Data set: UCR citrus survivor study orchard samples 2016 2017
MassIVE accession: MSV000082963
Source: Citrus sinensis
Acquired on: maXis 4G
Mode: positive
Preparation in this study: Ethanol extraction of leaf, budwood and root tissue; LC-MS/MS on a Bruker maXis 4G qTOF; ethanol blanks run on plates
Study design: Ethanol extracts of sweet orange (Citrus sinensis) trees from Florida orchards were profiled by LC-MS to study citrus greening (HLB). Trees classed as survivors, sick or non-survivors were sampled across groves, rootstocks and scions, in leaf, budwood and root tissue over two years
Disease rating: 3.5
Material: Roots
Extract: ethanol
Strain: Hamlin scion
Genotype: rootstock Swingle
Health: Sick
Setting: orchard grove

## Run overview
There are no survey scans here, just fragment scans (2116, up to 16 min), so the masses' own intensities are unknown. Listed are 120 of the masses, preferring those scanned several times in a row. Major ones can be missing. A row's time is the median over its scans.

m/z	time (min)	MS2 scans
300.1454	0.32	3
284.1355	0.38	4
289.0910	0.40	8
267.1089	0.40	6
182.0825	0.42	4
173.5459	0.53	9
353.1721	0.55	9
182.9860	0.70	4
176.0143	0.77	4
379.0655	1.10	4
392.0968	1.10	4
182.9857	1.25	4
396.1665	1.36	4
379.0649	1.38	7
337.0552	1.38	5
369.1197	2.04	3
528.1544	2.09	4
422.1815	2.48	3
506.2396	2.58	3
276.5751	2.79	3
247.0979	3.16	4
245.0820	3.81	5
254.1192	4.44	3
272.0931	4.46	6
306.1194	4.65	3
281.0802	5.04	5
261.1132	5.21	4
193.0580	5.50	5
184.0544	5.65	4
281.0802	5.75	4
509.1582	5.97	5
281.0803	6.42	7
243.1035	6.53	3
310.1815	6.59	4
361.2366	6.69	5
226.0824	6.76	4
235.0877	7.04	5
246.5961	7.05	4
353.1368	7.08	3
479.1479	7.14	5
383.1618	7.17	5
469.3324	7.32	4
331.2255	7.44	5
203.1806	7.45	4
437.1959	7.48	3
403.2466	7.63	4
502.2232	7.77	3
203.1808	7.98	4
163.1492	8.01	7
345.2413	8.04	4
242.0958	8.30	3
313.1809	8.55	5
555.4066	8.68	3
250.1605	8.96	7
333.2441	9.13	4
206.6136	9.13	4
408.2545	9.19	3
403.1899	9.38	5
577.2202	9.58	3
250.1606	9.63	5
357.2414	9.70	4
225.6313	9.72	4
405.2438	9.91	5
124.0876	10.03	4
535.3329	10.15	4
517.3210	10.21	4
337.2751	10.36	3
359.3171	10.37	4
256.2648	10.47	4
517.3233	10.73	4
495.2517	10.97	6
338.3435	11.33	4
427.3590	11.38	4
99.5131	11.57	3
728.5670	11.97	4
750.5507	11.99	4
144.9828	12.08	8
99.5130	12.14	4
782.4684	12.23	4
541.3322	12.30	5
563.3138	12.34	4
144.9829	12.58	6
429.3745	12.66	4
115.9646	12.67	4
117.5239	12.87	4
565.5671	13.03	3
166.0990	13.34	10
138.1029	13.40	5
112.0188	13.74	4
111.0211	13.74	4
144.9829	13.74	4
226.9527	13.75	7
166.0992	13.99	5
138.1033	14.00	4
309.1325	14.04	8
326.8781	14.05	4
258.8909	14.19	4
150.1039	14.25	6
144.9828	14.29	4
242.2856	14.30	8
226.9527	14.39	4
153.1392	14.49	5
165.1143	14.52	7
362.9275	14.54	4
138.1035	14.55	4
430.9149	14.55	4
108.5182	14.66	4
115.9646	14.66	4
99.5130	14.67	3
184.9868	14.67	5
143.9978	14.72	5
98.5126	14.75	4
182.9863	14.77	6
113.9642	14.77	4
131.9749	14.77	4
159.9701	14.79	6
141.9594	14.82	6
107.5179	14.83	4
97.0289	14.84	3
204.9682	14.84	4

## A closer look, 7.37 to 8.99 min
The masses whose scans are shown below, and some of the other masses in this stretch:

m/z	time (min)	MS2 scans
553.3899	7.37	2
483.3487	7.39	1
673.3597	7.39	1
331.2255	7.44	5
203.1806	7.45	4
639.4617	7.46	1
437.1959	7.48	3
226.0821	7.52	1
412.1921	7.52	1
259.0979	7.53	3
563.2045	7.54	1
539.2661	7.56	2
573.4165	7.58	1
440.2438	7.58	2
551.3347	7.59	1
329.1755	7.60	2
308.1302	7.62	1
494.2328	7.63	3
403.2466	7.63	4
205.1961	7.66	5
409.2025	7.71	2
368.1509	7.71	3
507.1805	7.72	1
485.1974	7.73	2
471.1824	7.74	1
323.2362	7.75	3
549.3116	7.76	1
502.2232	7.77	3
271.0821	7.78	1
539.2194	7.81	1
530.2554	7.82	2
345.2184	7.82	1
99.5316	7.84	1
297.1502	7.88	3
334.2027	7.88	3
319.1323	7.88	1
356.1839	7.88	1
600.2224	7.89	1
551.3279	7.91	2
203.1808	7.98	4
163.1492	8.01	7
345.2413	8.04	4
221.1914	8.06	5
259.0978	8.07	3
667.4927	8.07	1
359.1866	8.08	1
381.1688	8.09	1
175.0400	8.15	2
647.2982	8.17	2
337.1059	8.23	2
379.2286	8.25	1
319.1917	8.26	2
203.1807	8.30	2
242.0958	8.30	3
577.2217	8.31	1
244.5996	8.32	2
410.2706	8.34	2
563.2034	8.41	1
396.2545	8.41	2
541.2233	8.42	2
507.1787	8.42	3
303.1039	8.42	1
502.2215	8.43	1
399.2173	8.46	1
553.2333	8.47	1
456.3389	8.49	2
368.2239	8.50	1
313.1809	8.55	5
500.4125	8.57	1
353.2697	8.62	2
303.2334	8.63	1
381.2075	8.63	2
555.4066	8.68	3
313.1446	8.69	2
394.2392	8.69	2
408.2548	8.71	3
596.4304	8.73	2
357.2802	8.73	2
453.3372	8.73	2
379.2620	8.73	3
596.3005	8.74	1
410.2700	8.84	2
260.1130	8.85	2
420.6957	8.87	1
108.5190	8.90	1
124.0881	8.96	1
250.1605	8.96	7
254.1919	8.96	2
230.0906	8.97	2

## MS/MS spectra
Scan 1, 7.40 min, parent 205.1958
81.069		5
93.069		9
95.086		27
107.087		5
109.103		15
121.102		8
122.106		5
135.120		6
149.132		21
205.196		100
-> Composition C15H25+; not identified further.
Ranked candidates:
Cedrene, CC1=CCC23CC1C(C)(C)C2CCC3C as [M+H]+ 0.07
Caryophyllene, C=C1CCC=C(C)CCC2C1CC2(C)C as [M+H]+ 0.05
Cedrol, CC1CCC2C(C)(C)C3CC12CCC3(C)O as [M+H-H2O]+ 0.04
not listed 0.84
Peaks:
205.196 C15H25+ precursor
149.132 C11H17+ loss of C4H8
121.102 C9H13+ loss of C6H12
107.087 C8H11+ loss of C7H14
95.086 C7H11+
93.069 C7H9+
81.069 C6H9+

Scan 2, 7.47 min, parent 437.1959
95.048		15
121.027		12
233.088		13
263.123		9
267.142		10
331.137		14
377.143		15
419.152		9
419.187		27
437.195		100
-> Ion C24H30NaO6+, likely [M+Na]+ of C24H30O6; structure open. Another ion of the same compound would help confirm this.
Peaks:
437.195 C24H30NaO6+ precursor
419.187 C24H28NaO5+ loss of H2O
331.137 C22H19O3+
121.027 C5H6NaO2+
95.048 C4H8NaO+

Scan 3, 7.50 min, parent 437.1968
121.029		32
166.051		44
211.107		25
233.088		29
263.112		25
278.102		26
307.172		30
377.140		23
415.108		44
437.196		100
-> Best ion formula, uncertain: C24H30NaO6+. Another ion of the same compound would help confirm this. Some main peaks are unassigned, so the spectrum may be mixed.

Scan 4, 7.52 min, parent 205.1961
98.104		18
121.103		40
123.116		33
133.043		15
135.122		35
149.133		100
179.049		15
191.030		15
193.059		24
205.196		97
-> Composition C15H25+; not identified further.

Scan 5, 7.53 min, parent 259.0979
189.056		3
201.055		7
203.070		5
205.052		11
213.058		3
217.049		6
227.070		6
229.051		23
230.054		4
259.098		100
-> Composition C15H15O4+; not identified further. May be an in-source fragment.
Peaks:
259.098 C15H15O4+ precursor
229.051 C13H9O4+ loss of C2H6
227.070 C14H11O3+ loss of CH4O
217.049 C12H9O4+ loss of C3H6
205.052 C11H9O4+ loss of C4H6
203.070 C12H11O3+ loss of C3H4O
201.055 C12H9O3+ loss of C3H6O
189.056 C11H9O3+ loss of C4H6O

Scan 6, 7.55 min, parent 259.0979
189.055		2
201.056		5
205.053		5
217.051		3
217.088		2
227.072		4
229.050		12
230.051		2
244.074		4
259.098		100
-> Composition C15H15O4+; not identified further. May be an in-source fragment.
Peaks:
259.098 C15H15O4+ precursor
229.050 C13H9O4+ loss of C2H6
227.072 C14H11O3+ loss of CH4O
217.088 C13H13O3+ loss of C2H2O
217.051 C12H9O4+ loss of C3H6
201.056 C12H9O3+ loss of C3H6O
189.055 C11H9O3+ loss of C4H6O

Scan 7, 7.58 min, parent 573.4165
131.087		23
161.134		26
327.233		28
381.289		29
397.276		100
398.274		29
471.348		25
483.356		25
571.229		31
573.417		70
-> Small ions: 161.134 C12H17+, 131.087 C10H11+. No formula scored well. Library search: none.

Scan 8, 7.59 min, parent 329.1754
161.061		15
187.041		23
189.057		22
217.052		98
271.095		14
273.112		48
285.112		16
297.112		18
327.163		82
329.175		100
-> Ion C20H25O4+, likely [M+H]+ of C20H24O4; structure open.
Peaks:
329.175 C20H25O4+ precursor
285.112 C17H17O4+ loss of C3H8
273.112 C16H17O4+ loss of C4H8
217.052 C12H9O4+
189.057 C11H9O3+
187.041 C11H7O3+
161.061 C10H9O2+

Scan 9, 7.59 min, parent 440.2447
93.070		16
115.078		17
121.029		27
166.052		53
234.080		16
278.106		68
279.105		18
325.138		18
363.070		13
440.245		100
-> Best ion formula, uncertain: C26H34NO5+. This scan alone may not settle the call.
Peaks:
440.245 C26H34NO5+ precursor
279.105 C18H15O3+
278.106 C14H16NO5+
166.052 C8H8NO3+
121.029 C7H5O2+
93.070 C7H9+

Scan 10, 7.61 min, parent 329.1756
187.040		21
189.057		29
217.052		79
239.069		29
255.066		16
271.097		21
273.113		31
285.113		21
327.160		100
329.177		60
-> Ion C20H25O4+, likely [M+H]+ of C20H24O4; structure open.

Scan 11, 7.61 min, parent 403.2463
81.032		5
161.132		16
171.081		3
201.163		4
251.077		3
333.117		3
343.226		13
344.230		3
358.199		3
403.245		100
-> Composition C22H36NaO5+; not identified further. This scan alone may not settle the call.

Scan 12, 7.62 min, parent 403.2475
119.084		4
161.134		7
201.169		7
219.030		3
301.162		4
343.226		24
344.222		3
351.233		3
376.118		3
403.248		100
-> Best ion formula, uncertain: C24H35O5+.
Peaks:
403.248 C24H35O5+ precursor
343.226 C22H31O3+ loss of C2H4O2
301.162 C22H21O+
219.030 C11H7O5+
161.134 C12H17+

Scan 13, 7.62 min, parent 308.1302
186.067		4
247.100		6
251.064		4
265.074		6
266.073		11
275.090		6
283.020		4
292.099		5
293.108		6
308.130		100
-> Best ion formula, uncertain: C19H18NO3+. This scan alone may not settle the call.

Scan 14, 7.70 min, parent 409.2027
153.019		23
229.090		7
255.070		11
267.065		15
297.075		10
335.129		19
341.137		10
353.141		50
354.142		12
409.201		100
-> Ion C25H29O5+, likely [M+H]+ of C25H28O5; structure open.
Ranked candidates for C25H28O5 [M+H]+:
Abyssinone V, CC(C)=CCc1cc(C2CC(=O)c3c(O)cc(O)cc3O2)cc(CC=C(C)C)c1O 0.36
CC(C)=CCc1cc(C2CC(=O)c3c(O)cc(O)cc3O2)cc2c1OC(C)(C)CC2 0.05
not listed 0.59
Peaks:
409.201 C25H29O5+ precursor
353.141 C21H21O5+ loss of C4H8
341.137 C20H21O5+ loss of C5H8
335.129 C21H19O4+ loss of C4H10O
297.075 C17H13O5+
267.065 C16H11O4+
153.019 C7H5O4+

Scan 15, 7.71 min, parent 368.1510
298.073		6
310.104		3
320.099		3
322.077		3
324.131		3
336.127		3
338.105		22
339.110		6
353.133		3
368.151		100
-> Ion C21H22NO5+, likely [M+H]+ of C21H21NO5; structure open.
Peaks:
368.151 C21H22NO5+ precursor
338.105 C19H16NO5+ loss of C2H6
336.127 C20H18NO4+ loss of CH4O
298.073 C16H12NO5+ loss of C5H10

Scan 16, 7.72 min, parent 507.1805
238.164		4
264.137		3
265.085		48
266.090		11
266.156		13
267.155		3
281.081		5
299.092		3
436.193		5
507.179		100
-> Composition C30H28NaO6+; not identified further. Likely class: Coumarins and derivatives. Another ion of the same compound would help confirm this.

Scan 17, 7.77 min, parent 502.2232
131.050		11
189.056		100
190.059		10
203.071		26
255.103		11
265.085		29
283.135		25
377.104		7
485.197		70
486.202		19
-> Ion C30H32NO6+, likely [M+NH4]+ of C30H28O6; structure open. Likely class: Coumarins and derivatives.
Peaks:
485.197 C30H29O6+ loss of NH3
377.104 C22H17O6+
283.135 C18H19O3+
265.085 C17H13O3+
255.103 C16H15O3+
203.071 C12H11O3+
189.056 C11H9O3+
131.050 C9H7O+

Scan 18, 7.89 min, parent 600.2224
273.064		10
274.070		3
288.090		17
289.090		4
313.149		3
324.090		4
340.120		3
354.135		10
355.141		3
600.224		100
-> Ion C34H34NO9+, likely [M+H]+ of C34H33NO9; structure open.
Ranked candidates for C34H33NO9 [M+H]+:
C=CC(C)(C)c1c2c(c(O)c3ccc(=O)oc13)C(c1c(OC)cc(O)c3c(=O)c4ccc(O)c(OC)c4[nH]c13)CC(C)(C)O2 (in silico) 0.14
not listed 0.86
Peaks:
600.224 C34H34NO9+ precursor
354.135 C20H20NO5+
340.120 C19H18NO5+
324.090 C18H14NO5+
288.090 C15H14NO5+
273.064 C11H13O8+

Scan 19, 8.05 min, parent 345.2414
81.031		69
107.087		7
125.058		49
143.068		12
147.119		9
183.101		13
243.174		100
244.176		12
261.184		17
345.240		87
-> Ion C20H34NaO3+, likely [M+Na]+ of C20H34O3; structure open.
Ranked candidates for C20H34O3 [M+Na]+:
CC(C)CC(=O)OC1CC2(C)OC(C)(C)C1CC1C(C)CCC12 0.11
CC1=CCC2(C)CCC(O)(C(C)C)C2C(OC(=O)CC(C)C)C1 0.05
CCC(C)C(=O)OC(C)(C)C12CC3CC(C1)C(C(C)(C)O)(C3)C2 0.04
not listed 0.80
Peaks:
345.240 C20H34NaO3+ precursor
147.119 C11H15+
143.068 C5H12NaO3+
125.058 C5H10NaO2+
107.087 C8H11+
81.031 C3H6NaO+

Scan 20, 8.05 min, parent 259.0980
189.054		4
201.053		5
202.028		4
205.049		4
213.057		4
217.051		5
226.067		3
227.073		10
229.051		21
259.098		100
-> Ion C15H15O4+, likely [M+H]+ of C15H14O4; structure open.
Ranked candidates for C15H14O4 [M+H]+:
Xanthoxyletin, COc1c2c(cc3oc(=O)ccc13)OC(C)(C)C=C2 0.24
5-Methoxyseselin, COc1cc2c(c3oc(=O)ccc13)C=CC(C)(C)O2 0.07
not listed 0.69
Peaks:
259.098 C15H15O4+ precursor
229.051 C13H9O4+ loss of C2H6
227.073 C14H11O3+ loss of CH4O
217.051 C12H9O4+ loss of C3H6
213.057 C13H9O3+ loss of C2H6O
205.049 C11H9O4+ loss of C4H6
189.054 C11H9O3+ loss of C4H6O

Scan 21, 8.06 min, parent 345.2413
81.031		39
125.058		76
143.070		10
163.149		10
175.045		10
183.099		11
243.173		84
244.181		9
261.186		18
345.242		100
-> Ion C20H34NaO3+, likely [M+Na]+ of C20H34O3; structure open.
Ranked candidates for C20H34O3 [M+Na]+:
CC(C)CC(=O)OC1CC2(C)OC(C)(C)C1CC1C(C)CCC12 0.11
CC1=CCC2(C)CCC(O)(C(C)C)C2C(OC(=O)CC(C)C)C1 0.05
CCC(C)C(=O)OC(C)(C)C12CC3CC(C1)C(C(C)(C)O)(C3)C2 0.04
not listed 0.80
Peaks:
345.242 C20H34NaO3+ precursor
243.173 C15H24NaO+
183.099 C8H16NaO3+
163.149 C12H19+
125.058 C5H10NaO2+
81.031 C3H6NaO+

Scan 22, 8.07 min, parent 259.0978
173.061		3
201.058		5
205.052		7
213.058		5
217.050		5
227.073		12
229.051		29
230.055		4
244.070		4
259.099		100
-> Ion C15H15O4+, likely [M+H]+ of C15H14O4; structure open.
Ranked candidates for C15H14O4 [M+H]+:
Xanthoxyletin, COc1c2c(cc3oc(=O)ccc13)OC(C)(C)C=C2 0.24
5-Methoxyseselin, COc1cc2c(c3oc(=O)ccc13)C=CC(C)(C)O2 0.07
not listed 0.69
Peaks:
259.099 C15H15O4+ precursor
229.051 C13H9O4+ loss of C2H6
227.073 C14H11O3+ loss of CH4O
217.050 C12H9O4+ loss of C3H6
205.052 C11H9O4+ loss of C4H6
173.061 C11H9O2+ loss of C4H6O2

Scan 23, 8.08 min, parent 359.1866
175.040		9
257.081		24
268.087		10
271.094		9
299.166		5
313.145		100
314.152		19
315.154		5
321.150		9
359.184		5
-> Ion C21H27O5+, likely [M+H]+ of C21H26O5; structure open.
Peaks:
359.184 C21H27O5+ precursor
313.145 C19H21O4+ loss of C2H6O
299.166 C19H23O3+ loss of C2H4O2
257.081 C15H13O4+
175.040 C10H7O3+

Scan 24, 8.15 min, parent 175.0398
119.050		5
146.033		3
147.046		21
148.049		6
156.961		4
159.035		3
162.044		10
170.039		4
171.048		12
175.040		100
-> Composition C10H7O3+; not identified further. This scan alone may not settle the call.

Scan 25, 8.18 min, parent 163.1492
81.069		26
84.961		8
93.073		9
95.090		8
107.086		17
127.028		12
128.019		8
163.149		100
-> Best ion formula, uncertain: C12H19+. This scan alone may not settle the call.

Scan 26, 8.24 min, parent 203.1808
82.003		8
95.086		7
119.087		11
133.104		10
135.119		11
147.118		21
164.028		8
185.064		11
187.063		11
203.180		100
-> Composition C15H23+; not identified further. This scan alone may not settle the call.

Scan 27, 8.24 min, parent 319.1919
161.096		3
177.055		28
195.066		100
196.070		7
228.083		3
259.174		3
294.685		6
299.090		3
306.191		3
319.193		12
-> Ion C19H27O4+, likely [M+H]+ of C19H26O4; structure open. This scan alone may not settle the call.
Peaks:
319.193 C19H27O4+ precursor
195.066 C10H11O4+
177.055 C10H9O3+

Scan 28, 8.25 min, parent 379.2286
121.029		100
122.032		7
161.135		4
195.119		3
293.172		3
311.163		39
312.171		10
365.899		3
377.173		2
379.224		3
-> Formula candidates: C25H31O3+ 0.59. If C25H31O3+: assigned ions: 311.163 C20H23O3+, 161.135 C12H17+, 121.029 C7H5O2+. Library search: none.

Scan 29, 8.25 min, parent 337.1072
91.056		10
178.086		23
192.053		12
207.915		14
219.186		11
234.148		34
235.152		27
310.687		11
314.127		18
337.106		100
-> Small ions: 91.056 C7H7+. No formula scored well. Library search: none.

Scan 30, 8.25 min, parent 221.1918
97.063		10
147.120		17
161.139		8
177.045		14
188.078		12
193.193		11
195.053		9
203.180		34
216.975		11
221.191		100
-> Composition C15H25O+; not identified further. This scan alone may not settle the call.

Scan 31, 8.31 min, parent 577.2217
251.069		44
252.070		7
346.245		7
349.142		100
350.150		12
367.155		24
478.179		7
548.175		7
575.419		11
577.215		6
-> Best ion formula, uncertain: C32H31FN4NaO4+.
Ranked candidates for C32H31FN4O4 [M+Na]+:
CCCn1c(=O)c2[nH]c(-c3ccc(OC(C(=O)Nc4ccc(F)cc4)c4ccccc4)cc3)cc2n(CCC)c1=O 0.32
not listed 0.68

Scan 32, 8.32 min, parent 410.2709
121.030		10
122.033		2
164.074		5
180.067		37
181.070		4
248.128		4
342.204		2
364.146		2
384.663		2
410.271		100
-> Formula candidates: C23H40NO3S+ 0.34. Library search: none.

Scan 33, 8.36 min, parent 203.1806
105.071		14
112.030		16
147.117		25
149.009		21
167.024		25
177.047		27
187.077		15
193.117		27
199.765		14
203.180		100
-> Best ion formula, uncertain: C15H23+. This scan alone may not settle the call. Some main peaks are unassigned, so the spectrum may be mixed.

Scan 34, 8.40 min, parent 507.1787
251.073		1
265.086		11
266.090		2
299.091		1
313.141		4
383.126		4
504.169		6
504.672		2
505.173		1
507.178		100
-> Best ion formula, uncertain: C30H28NaO6+. This scan alone may not settle the call.
Peaks:
507.178 C30H28NaO6+ precursor
383.126 C23H20NaO4+
251.073 C16H11O3+

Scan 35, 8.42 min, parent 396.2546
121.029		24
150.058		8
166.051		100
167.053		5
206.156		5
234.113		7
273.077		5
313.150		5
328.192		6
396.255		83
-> Ion C25H34NO3+, likely [M+H]+ of C25H33NO3; structure open. This scan alone may not settle the call.
Peaks:
396.255 C25H34NO3+ precursor
328.192 C20H26NO3+ loss of C5H8
234.113 C13H16NO3+
206.156 C13H20NO+
166.051 C8H8NO3+
121.029 C7H5O2+

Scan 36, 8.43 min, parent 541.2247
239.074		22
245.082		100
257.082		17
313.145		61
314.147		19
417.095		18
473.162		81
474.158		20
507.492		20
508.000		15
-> Ion C33H33O7+, likely [M+H]+ of C33H32O7; structure open. This scan alone may not settle the call.
Peaks:
473.162 C28H25O7+ loss of C5H8
313.145 C19H21O4+
257.082 C15H13O4+
245.082 C14H13O4+

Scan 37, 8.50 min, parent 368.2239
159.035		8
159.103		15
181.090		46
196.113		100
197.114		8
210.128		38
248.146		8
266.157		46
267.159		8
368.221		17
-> Best ion formula, uncertain: C23H30NO3+.
Peaks:
368.221 C23H30NO3+ precursor
266.157 C18H20NO+
248.146 C18H18N+
210.128 C15H16N+
196.113 C14H14N+
159.103 C8H15O3+

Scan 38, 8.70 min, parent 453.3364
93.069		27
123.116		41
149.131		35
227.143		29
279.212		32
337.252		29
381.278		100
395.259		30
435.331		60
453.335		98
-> Composition C30H45O3+; not identified further.
Ranked candidates for C30H46O4 [M+H-H2O]+:
CC1(C)OC1C1CC(C2CCC3(C)C4=CCC5C(C)(C)C(=O)CCC5(C)C4CCC23C)C(O)O1 0.06
16,23-Oxidoalisol B, CC1CC(C2OC2(C)C)OC2CC3(C)C(=C12)CC(O)C1C2(C)CCC(=O)C(C)(C)C2CCC13C 0.04
not listed 0.90
Peaks:
453.335 C30H45O3+ precursor
435.331 C30H43O2+ loss of H2O
395.259 C26H35O3+ loss of C4H10
381.278 C26H37O2+ loss of C4H8O
337.252 C24H33O+
279.212 C21H27+
227.143 C16H19O+
123.116 C9H15+
93.069 C7H9+

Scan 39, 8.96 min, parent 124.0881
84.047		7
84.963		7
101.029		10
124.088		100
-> Best ion formula, uncertain: C6H10N3+. This scan alone may not settle the call.

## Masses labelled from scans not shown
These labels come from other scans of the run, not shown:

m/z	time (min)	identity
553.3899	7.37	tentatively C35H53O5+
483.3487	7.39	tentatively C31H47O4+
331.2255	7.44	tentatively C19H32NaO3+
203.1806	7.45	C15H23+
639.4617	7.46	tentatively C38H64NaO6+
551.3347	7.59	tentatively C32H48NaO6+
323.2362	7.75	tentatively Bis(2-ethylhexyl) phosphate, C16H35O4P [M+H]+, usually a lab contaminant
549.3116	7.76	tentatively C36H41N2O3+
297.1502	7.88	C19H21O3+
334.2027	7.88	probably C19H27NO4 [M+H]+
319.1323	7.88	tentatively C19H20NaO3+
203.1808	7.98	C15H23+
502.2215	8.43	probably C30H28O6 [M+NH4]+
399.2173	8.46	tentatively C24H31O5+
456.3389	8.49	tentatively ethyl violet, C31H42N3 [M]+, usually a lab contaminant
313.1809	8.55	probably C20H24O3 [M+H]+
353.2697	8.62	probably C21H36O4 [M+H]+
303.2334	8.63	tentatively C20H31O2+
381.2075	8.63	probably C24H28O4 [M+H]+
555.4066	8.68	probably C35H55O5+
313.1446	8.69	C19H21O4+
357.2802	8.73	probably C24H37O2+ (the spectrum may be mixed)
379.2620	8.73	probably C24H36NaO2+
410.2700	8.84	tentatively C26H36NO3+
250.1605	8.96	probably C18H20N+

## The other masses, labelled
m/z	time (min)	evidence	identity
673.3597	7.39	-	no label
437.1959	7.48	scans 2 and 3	probably C24H30O6 [M+Na]+
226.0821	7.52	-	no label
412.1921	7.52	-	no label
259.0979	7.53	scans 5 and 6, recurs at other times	C15H15O4+ (perhaps background, or a peak's tail)
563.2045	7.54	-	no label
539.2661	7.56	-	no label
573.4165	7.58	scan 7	no label
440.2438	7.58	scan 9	tentatively C26H34NO5+
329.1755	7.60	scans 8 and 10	probably C20H24O4 [M+H]+
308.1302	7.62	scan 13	tentatively C19H18NO3+
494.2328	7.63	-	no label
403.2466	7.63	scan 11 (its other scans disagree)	probably C22H36NaO5+
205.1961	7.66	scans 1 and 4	C15H25+
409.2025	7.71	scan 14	probably C25H28O5 [M+H]+
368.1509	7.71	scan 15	probably C21H21NO5 [M+H]+
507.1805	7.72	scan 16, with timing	probably [M+Na]+ of the molecule that gives 502.2232 (C30H28O6)
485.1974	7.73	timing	probably [M+H]+ of the molecule that gives 502.2232 (C30H28O6)
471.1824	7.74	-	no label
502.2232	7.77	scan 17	probably C30H28O6 [M+NH4]+
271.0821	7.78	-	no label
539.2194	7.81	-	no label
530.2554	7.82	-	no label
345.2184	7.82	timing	probably [M+Na]+ of the molecule that gives 323.2362 (tentatively Bis(2-ethylhexyl) phosphate), usually a lab contaminant
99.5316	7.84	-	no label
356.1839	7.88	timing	probably [M+Na]+ of the molecule that gives 334.2027 (C19H27NO4)
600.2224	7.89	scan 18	probably C34H33NO9 [M+H]+
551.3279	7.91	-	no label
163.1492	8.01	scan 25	tentatively C12H19+
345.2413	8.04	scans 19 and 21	probably C20H34O3 [M+Na]+
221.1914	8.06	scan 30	probably C15H25O+
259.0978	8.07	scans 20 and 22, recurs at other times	probably C15H14O4 [M+H]+ (perhaps background, or a peak's tail)
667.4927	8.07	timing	probably [2M+Na]+ of the molecule that gives 345.2413 (C20H34O3)
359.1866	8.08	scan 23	probably C21H26O5 [M+H]+
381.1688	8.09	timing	probably [M+Na]+ of the molecule that gives 359.1866 (C21H26O5)
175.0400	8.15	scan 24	probably C10H7O3+
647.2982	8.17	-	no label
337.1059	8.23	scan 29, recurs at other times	no label (perhaps background, or a peak's tail)
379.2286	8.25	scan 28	no label
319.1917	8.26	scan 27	probably C19H26O4 [M+H]+
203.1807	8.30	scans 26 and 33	probably C15H23+
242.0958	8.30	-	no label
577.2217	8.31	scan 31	tentatively C32H31FN4NaO4+
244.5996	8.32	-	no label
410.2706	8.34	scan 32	no label
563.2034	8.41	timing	probably [M+Na]+ of the molecule that gives 541.2233 (C33H32O7)
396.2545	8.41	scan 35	probably C25H33NO3 [M+H]+
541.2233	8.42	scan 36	probably C33H32O7 [M+H]+
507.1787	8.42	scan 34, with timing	probably [M+Na]+ of the molecule that gives 502.2215 (C30H28O6)
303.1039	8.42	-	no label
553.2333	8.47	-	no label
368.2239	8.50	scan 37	tentatively C23H30NO3+
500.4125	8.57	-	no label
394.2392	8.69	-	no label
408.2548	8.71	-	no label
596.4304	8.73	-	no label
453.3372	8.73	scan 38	C30H45O3+
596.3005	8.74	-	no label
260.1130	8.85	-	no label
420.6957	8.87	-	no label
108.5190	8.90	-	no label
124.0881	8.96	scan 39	tentatively C6H10N3+
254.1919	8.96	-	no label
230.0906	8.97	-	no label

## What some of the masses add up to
- At 7.75 min, 2 masses probably come from one molecule, tentatively Bis(2-ethylhexyl) phosphate (C16H35O4P), usually a lab contaminant: 323.2362 [M+H]+ and 345.2184 [M+Na]+.
- At 7.77 min, 3 masses probably come from one molecule, C30H28O6: 502.2232 [M+NH4]+, 485.1974 [M+H]+ and 507.1805 [M+Na]+.
- At 7.88 min, 2 masses probably come from one molecule, C19H27NO4: 334.2027 [M+H]+ and 356.1839 [M+Na]+.
- At 8.04 min, 2 masses probably come from one molecule, C20H34O3: 345.2413 [M+Na]+ and 667.4927 [2M+Na]+.
- At 8.08 min, 2 masses probably come from one molecule, C21H26O5: 359.1866 [M+H]+ and 381.1688 [M+Na]+.
- At 8.42 min, 2 masses probably come from one molecule, C33H32O7: 541.2233 [M+H]+ and 563.2034 [M+Na]+.
- At 8.43 min, 2 masses probably come from one molecule, C30H28O6: 502.2215 [M+NH4]+ and 507.1787 [M+Na]+.